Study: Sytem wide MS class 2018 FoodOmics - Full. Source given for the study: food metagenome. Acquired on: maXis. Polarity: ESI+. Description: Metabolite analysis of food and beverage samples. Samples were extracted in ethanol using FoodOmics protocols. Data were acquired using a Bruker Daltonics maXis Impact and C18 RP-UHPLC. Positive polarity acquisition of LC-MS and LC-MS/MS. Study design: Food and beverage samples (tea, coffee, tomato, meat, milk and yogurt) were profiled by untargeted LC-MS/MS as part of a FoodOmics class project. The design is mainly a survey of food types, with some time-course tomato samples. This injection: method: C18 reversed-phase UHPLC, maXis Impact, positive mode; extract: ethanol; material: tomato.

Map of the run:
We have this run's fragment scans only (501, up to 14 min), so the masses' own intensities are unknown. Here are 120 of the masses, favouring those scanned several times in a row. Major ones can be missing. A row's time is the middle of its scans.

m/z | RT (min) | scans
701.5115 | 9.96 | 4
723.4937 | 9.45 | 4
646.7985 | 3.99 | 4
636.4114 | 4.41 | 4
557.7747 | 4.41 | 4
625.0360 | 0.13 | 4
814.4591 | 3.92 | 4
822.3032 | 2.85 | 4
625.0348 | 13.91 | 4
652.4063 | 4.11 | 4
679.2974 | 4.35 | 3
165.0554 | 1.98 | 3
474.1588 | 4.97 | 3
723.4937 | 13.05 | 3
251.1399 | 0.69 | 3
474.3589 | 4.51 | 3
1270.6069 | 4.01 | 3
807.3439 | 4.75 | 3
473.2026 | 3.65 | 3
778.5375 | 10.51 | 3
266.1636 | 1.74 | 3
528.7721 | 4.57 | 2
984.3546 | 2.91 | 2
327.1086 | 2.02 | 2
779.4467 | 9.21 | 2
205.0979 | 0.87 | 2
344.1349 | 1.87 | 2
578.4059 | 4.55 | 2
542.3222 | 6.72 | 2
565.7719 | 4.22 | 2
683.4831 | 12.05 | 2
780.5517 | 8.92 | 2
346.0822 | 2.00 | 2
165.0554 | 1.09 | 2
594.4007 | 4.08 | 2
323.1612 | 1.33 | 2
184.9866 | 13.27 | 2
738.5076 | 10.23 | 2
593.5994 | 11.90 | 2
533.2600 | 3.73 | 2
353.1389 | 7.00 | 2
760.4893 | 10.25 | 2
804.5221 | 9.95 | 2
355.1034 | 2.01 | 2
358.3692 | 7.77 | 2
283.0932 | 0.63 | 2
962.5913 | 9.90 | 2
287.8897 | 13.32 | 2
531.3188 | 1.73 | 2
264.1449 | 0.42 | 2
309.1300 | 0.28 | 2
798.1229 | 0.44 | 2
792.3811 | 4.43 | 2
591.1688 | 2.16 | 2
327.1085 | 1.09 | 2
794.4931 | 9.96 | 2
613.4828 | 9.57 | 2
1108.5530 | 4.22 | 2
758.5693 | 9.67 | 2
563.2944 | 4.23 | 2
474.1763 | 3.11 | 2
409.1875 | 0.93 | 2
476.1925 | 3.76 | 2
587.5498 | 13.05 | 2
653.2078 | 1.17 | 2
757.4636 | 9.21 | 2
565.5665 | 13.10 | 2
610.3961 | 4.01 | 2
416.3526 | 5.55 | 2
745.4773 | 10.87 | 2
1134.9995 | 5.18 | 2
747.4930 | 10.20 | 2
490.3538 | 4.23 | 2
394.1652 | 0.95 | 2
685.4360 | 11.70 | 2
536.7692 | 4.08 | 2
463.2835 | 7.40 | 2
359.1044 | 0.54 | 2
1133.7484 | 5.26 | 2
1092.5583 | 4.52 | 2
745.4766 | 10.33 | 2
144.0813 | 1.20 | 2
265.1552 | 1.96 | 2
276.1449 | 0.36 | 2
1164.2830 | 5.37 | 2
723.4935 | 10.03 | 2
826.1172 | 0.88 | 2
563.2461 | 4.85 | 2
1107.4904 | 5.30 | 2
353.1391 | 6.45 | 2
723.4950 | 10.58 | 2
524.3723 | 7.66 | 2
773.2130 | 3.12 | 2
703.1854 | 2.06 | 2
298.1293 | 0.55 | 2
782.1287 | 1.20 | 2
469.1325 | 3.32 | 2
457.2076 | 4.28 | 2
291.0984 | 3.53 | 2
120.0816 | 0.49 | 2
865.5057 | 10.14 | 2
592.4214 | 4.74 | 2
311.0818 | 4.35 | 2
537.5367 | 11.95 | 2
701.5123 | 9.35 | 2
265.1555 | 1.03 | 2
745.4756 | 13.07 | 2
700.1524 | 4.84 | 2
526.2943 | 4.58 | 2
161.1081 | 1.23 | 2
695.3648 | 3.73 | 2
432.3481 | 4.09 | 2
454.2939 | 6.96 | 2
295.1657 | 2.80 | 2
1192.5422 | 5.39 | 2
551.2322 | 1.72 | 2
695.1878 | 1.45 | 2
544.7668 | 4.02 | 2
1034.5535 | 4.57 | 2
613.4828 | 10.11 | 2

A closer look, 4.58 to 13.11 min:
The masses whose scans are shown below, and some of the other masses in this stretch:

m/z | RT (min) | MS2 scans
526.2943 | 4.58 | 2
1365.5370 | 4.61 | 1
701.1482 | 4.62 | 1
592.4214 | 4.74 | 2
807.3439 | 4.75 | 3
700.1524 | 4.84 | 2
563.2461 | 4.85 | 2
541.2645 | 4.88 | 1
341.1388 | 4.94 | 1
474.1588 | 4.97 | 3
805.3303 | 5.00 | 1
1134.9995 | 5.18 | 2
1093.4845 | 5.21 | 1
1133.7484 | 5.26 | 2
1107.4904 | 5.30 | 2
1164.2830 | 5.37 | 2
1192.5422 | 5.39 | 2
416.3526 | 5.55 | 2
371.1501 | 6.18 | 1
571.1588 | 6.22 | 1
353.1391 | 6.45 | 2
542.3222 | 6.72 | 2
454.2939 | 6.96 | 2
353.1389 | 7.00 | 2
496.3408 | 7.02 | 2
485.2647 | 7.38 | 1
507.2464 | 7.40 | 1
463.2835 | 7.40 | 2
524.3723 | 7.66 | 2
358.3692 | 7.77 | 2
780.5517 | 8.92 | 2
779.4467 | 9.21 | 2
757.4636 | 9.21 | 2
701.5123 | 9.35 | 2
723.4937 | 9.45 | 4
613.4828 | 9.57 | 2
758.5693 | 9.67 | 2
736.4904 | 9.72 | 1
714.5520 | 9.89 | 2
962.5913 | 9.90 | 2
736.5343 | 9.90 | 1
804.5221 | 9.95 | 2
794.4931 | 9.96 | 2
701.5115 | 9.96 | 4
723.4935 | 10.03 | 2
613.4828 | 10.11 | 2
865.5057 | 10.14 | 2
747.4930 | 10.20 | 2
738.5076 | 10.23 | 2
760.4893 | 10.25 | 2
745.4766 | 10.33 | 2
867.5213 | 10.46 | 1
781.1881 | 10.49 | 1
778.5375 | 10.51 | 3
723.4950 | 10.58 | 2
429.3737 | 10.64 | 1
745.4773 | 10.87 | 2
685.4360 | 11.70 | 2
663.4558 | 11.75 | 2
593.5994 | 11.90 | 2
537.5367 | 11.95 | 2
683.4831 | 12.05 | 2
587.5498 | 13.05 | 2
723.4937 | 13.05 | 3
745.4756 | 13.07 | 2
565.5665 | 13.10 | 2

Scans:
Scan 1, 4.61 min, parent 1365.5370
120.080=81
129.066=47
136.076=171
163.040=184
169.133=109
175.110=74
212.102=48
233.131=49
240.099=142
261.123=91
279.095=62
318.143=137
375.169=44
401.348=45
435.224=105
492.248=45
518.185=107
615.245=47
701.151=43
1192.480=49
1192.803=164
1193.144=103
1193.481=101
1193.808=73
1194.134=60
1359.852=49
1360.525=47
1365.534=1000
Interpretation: Small ions: 129.066 C5H9N2O2+, 120.080 C8H10N+. Often a marker: 120.080 (phenylalanine immonium); isomers are possible.

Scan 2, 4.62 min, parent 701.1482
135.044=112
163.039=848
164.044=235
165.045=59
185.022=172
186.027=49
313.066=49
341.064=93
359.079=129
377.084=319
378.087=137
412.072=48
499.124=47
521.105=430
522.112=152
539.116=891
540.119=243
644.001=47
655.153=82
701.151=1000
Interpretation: The ion is C34H30NaO15+. Likely class: Organooxygen compounds.

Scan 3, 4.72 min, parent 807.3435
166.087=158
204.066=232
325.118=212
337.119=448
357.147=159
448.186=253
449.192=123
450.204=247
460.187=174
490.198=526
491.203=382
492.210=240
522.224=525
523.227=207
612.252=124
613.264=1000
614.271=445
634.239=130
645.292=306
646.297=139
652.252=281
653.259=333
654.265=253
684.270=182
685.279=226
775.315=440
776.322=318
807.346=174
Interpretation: Ion C41H51N4O13+, likely [M+H]+ of C41H50N4O13; structure open. Likely class: Tetrapyrroles and derivatives.
Chance of each structure for C41H50N4O13 [M+H]+:
C=CC1=C(C)C(Cc2[nH]c(C3c4[nH]c(Cc5[nH]c(C=O)c(C)c5CCOC5OC(CO)C(O)C(O)C5O)c(C)c4C(=O)C3C(=O)OC)c(CCC(=O)O)c2C)NC1=O, p=0.50
other, p=0.50

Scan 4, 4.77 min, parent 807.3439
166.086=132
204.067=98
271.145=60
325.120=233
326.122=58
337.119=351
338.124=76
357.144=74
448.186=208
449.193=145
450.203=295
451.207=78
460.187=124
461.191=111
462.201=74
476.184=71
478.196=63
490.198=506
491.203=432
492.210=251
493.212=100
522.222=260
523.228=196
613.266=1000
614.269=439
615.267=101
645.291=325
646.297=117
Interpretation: Tentatively C=CC1=C(C)C(Cc2[nH]c(C3c4[nH]c(Cc5[nH]c(C=O)c(C)c5CCOC5OC(CO)C(O)C(O)C5O)c(C)c4C(=O)C3C(=O)OC)c(CCC(=O)O)c2C)NC1=O or a related isomer (C41H50N4O13, [M+H]+). Likely class: Tetrapyrroles and derivatives.

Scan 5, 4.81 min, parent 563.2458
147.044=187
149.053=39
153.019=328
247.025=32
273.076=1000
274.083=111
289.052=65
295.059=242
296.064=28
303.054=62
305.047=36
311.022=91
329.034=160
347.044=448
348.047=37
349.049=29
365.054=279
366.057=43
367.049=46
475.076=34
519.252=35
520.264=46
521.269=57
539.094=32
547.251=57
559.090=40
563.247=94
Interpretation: The ion is C27H40NaO11+. This ion alone may not settle the call.

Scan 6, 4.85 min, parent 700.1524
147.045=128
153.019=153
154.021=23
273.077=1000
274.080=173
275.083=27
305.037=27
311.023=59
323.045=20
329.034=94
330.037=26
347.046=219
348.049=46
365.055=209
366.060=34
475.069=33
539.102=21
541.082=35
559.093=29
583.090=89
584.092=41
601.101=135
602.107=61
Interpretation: Ranked ion formulas (unconfirmed): C32H30NO17+, score 0.73. Top candidate: [M+NH4]+ of C32H26O17.

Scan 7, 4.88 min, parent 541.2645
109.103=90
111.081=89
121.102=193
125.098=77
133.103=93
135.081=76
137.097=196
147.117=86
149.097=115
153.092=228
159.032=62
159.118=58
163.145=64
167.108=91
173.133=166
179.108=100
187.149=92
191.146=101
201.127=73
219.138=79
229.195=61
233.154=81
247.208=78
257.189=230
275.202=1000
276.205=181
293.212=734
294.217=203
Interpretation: The ion is C27H41O11+.

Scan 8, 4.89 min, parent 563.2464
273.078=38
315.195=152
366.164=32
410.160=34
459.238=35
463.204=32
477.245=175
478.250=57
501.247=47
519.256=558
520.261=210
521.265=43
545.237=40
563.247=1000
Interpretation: The ion is C27H40NaO11+. This ion alone may not settle the call.

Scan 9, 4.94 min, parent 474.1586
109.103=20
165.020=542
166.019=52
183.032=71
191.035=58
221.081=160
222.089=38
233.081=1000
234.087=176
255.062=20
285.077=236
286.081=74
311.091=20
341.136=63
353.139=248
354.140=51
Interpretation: Tentative composition C24H28NO7S+.

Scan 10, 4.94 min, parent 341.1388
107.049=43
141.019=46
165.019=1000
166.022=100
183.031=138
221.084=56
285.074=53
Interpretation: [M+H]+ of C20H20O5; probably 6-Prenylnaringenin, CC(C)=CCc1c(O)cc2c(c1O)C(=O)CC(c1ccc(O)cc1)O2 or a near isomer. Likely class: Flavonoids.

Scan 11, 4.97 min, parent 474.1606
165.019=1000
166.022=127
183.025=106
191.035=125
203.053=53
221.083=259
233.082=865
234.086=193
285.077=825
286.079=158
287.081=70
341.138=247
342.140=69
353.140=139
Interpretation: Tentative composition C24H28NO7S+.

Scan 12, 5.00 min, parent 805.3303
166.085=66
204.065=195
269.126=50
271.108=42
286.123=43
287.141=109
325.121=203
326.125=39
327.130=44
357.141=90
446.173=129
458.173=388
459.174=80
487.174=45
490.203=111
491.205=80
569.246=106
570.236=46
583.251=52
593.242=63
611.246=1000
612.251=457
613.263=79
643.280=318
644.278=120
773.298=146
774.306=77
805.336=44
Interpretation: [M+H]+ of C41H48N4O13. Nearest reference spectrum Ep-PxB-5, C=CC1=C(C)C(=Cc2[nH]c(C3c4[nH]c(Cc5[nH]c(C=O)c(C)c5CCOC5OC(CO)C(O)C(O)C5O)c(C)c4C(=O)C3C(=O)OC)c(CCC(=O)O)c2C)NC1=O; the fit is partial, so an isomer is as likely.

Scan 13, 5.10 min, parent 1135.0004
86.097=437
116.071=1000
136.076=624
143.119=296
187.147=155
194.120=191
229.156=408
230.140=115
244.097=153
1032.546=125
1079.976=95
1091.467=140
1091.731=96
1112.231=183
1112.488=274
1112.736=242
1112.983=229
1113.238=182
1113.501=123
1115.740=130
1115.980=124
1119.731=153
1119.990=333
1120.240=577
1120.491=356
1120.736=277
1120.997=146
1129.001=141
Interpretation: Small ions: 143.119 C7H15N2O+, 116.071 C5H10NO2+, 86.097 C5H12N+. Often a marker: 86.097 (leucine or isoleucine immonium); isomers are possible.

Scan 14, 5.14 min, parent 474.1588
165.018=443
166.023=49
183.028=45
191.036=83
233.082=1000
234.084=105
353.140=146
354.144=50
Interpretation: Tentative composition C24H28NO7S+.

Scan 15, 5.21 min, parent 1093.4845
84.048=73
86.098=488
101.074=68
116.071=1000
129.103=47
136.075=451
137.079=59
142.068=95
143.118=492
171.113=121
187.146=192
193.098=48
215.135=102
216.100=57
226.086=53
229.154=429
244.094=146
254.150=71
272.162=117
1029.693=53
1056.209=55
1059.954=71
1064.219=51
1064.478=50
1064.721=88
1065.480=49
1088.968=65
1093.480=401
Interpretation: Small ions: 116.071 C5H10NO2+, 86.098 C5H12N+. Often a marker: 86.098 (leucine or isoleucine immonium); isomers are possible.

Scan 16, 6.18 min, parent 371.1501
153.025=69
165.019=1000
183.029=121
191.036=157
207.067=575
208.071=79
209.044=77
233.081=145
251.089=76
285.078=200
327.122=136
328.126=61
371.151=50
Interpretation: The ion is C21H23O6+. Likely class: Flavonoids.

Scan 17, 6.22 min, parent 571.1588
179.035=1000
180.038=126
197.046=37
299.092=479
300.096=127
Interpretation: Tentative composition C32H27O10+.

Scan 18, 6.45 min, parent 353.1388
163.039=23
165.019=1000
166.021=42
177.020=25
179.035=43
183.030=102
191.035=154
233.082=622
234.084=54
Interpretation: Ion C21H21O5+, likely [M+H]+ of C21H20O5; structure open.

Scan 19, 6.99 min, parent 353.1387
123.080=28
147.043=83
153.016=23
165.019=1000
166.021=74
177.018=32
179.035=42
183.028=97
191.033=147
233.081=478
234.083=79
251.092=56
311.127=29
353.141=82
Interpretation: Ion C21H21O5+, likely [M+H]+ of C21H20O5; structure open.

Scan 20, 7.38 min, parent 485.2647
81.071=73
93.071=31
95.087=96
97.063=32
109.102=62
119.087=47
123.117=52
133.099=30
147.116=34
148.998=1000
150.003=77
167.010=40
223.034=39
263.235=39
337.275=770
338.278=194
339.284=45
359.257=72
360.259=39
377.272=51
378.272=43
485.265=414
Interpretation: Tentatively CCCCCC=CCC=CCCCCCCCC(=O)OCC(O)COP(=O)(O)OCC or a related isomer (C23H43O7P, [M+Na]+). Likely class: Glycerophospholipids.
Chance of each structure for C23H43O7P [M+Na]+:
CCCCCC=CCC=CCCCCCCCC(=O)OCC(O)COP(=O)(O)OCC, p=0.35
CCCCCC=CCC=CCCCCCCCC(=O)OCC(O)COP(=O)(OC)OC (in silico), p=0.07
other, p=0.58

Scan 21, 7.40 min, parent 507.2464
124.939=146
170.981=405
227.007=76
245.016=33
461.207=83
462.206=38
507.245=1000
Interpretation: Elutes with scan 20, and together they fit one molecule, C23H43O7P, as [M+Na]+ there and [M+2Na-H]+ here. Going by this scan only: Ranked ion formulas (unconfirmed): C24H45O5P2S+, score 0.41. Losses from the precursor: C2H6O to 461.207.

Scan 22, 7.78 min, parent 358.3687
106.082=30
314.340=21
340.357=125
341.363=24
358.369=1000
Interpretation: The ion is C22H48NO2+. A better scan would help confirm this.

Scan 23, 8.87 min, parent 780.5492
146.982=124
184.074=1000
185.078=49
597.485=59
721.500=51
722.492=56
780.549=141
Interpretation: Tentative composition C42H80NNaO8P+. This ion alone may not settle the call.

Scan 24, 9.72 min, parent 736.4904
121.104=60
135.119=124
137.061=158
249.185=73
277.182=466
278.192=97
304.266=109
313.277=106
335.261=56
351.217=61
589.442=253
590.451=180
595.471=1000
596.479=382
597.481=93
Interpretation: Fragments are those of a phosphatidylethanolamine. Mass fits PE 36:6, C41H70NO8P, as [M+H]+.

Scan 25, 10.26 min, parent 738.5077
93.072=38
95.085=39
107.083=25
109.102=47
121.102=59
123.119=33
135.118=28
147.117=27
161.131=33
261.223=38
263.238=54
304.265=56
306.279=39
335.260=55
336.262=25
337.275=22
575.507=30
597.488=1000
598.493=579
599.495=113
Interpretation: Level 3: PE 36:5 | C41H72NO8P | [M+H]+. Sum composition; the individual chains are not resolved.

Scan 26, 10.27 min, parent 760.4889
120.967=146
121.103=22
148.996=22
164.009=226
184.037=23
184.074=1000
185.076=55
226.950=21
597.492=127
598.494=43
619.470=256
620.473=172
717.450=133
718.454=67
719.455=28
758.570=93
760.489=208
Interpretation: Comes out with scan 25, and together they fit one molecule, C41H72NO8P, as [M+H]+ there and [M+Na]+ here. The ion is then C41H72NNaO8P+.

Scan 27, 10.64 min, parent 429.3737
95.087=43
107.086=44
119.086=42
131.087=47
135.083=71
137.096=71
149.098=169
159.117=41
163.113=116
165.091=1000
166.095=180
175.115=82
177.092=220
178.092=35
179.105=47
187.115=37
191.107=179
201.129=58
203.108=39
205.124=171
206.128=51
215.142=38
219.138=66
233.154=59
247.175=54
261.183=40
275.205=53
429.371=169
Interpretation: The ion is C29H49O2+. Likely class: Prenol lipids.
Chance of each structure for C29H48O2 [M+H]+:
Cc1c(C)c2c(c(C)c1O)CCC(C)(C=CCC(C)CCCC(C)CCCC(C)C)O2, p=0.26
other, p=0.74

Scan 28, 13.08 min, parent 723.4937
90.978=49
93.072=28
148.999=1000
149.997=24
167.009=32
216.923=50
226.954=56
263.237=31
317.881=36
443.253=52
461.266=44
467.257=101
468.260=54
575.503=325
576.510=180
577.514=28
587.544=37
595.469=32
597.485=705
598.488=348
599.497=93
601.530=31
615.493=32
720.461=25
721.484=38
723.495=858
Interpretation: Tentatively CCCCCC=CCC=CCCCCCCCC(=O)OCC(COP(=O)(O)OCC)OC(=O)CCCCCCCCCCCCCCC or a related isomer (C39H73O8P, [M+Na]+). Likely class: Glycerophospholipids.

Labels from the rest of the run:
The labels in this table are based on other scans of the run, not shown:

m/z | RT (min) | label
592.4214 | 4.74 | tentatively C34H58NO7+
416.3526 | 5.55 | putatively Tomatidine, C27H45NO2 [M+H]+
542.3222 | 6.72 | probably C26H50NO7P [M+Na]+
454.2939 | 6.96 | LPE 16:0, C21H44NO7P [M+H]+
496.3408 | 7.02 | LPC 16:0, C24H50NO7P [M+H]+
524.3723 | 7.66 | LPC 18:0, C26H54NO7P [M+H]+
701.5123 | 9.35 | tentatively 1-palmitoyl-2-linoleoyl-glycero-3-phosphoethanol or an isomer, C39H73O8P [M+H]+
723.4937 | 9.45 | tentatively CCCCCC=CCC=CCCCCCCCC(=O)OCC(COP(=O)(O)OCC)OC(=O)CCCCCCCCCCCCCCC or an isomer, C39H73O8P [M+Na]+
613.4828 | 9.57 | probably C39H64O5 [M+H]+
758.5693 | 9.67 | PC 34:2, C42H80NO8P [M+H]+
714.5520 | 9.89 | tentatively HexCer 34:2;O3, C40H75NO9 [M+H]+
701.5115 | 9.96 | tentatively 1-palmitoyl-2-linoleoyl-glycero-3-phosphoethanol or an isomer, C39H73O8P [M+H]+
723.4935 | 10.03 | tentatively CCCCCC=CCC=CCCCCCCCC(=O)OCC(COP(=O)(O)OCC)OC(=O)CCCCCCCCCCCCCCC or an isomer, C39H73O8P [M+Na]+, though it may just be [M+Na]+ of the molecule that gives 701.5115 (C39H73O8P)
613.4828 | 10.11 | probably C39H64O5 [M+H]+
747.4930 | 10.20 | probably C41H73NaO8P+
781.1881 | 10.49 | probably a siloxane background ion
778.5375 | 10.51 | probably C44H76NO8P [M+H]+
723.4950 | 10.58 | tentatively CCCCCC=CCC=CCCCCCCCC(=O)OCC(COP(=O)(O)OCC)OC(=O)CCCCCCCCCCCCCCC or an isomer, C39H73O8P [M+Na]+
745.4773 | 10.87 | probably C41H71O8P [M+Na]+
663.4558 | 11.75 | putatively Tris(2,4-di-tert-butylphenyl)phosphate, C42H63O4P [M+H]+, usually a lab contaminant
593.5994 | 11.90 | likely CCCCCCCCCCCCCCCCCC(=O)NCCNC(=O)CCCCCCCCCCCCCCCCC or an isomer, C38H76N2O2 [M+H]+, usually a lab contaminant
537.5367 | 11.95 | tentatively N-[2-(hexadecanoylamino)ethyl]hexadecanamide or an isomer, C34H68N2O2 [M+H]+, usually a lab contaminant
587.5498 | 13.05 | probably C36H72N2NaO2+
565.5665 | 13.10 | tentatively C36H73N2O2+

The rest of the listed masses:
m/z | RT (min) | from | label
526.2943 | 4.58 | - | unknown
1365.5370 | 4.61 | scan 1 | unknown
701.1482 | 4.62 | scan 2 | C34H30NaO15+
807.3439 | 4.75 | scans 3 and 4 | tentatively C=CC1=C(C)C(Cc2[nH]c(C3c4[nH]c(Cc5[nH]c(C=O)c(C)c5CCOC5OC(CO)C(O)C(O)C5O)c(C)c4C(=O)C3C(=O)OC)c(CCC(=O)O)c2C)NC1=O or an isomer, C41H50N4O13 [M+H]+
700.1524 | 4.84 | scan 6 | unknown
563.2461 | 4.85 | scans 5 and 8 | probably C27H40NaO11+
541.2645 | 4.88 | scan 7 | C27H41O11+
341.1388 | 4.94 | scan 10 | likely 6-Prenylnaringenin or an isomer, C20H20O5 [M+H]+
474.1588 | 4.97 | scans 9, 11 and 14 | tentatively C24H28NO7S+
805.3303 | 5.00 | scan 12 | tentatively Ep-PxB-5 or an isomer, C41H48N4O13 [M+H]+
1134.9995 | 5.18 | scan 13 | unknown
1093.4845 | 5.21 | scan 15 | unknown
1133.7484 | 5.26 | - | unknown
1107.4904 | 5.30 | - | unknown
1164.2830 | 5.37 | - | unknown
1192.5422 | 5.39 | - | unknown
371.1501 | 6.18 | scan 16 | C21H23O6+
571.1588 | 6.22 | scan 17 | tentatively C32H27O10+
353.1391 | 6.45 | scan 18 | probably C21H20O5 [M+H]+
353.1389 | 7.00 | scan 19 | probably C21H20O5 [M+H]+
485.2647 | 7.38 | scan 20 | tentatively CCCCCC=CCC=CCCCCCCCC(=O)OCC(O)COP(=O)(O)OCC or an isomer, C23H43O7P [M+Na]+
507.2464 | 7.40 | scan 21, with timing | probably [M+2Na-H]+ of the molecule that gives 485.2647 (tentatively CCCCCC=CCC=CCCCCCCCC(=O)OCC(O)COP(=O)(O)OCC or an isomer)
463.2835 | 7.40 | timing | probably [M+H]+ of the molecule that gives 485.2647 (tentatively CCCCCC=CCC=CCCCCCCCC(=O)OCC(O)COP(=O)(O)OCC or an isomer)
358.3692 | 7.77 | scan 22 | probably C22H48NO2+
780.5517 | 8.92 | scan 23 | tentatively C42H80NNaO8P+
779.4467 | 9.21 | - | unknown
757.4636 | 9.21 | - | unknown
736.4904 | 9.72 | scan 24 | PE 36:6, C41H70NO8P [M+H]+
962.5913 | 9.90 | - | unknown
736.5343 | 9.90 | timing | probably [M+Na]+ of the molecule that gives 714.5520 (tentatively HexCer 34:2;O3)
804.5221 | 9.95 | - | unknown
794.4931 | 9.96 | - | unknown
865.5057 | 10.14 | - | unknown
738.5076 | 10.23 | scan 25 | PE 36:5, C41H72NO8P [M+H]+
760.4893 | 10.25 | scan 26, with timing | probably [M+Na]+ of the molecule that gives 738.5076 (PE 36:5)
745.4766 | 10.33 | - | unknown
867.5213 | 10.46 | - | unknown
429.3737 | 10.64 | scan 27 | C29H49O2+
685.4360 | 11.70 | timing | probably [M+Na]+ of the molecule that gives 663.4558 (putatively Tris(2,4-di-tert-butylphenyl)phosphate), usually a lab contaminant
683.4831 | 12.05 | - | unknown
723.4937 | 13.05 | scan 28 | tentatively CCCCCC=CCC=CCCCCCCCC(=O)OCC(COP(=O)(O)OCC)OC(=O)CCCCCCCCCCCCCCC or an isomer, C39H73O8P [M+Na]+
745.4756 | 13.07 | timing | probably [M+2Na-H]+ of the molecule that gives 723.4937 (C39H73O8P)

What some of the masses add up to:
- At 7.38 min, 3 masses probably come from one molecule, tentatively CCCCCC=CCC=CCCCCCCCC(=O)OCC(O)COP(=O)(O)OCC or an isomer (C23H43O7P): 485.2647 [M+Na]+, 463.2835 [M+H]+ and 507.2464 [M+2Na-H]+.
- At 9.89 min, 2 masses probably come from one molecule, tentatively HexCer 34:2;O3 (C40H75NO9): 714.5520 [M+H]+ and 736.5343 [M+Na]+.
- At 10.23 min, 2 masses probably come from one molecule, PE 36:5 (C41H72NO8P): 738.5076 [M+H]+ and 760.4893 [M+Na]+.
- At 11.75 min, 2 masses probably come from one molecule, putatively Tris(2,4-di-tert-butylphenyl)phosphate (C42H63O4P), usually a lab contaminant: 663.4558 [M+H]+ and 685.4360 [M+Na]+.
- At 13.05 min, 2 masses probably come from one molecule, tentatively CCCCCC=CCC=CCCCCCCCC(=O)OCC(COP(=O)(O)OCC)OC(=O)CCCCCCCCCCCCCCC or an isomer (C39H73O8P): 723.4937 [M+Na]+ and 745.4756 [M+2Na-H]+.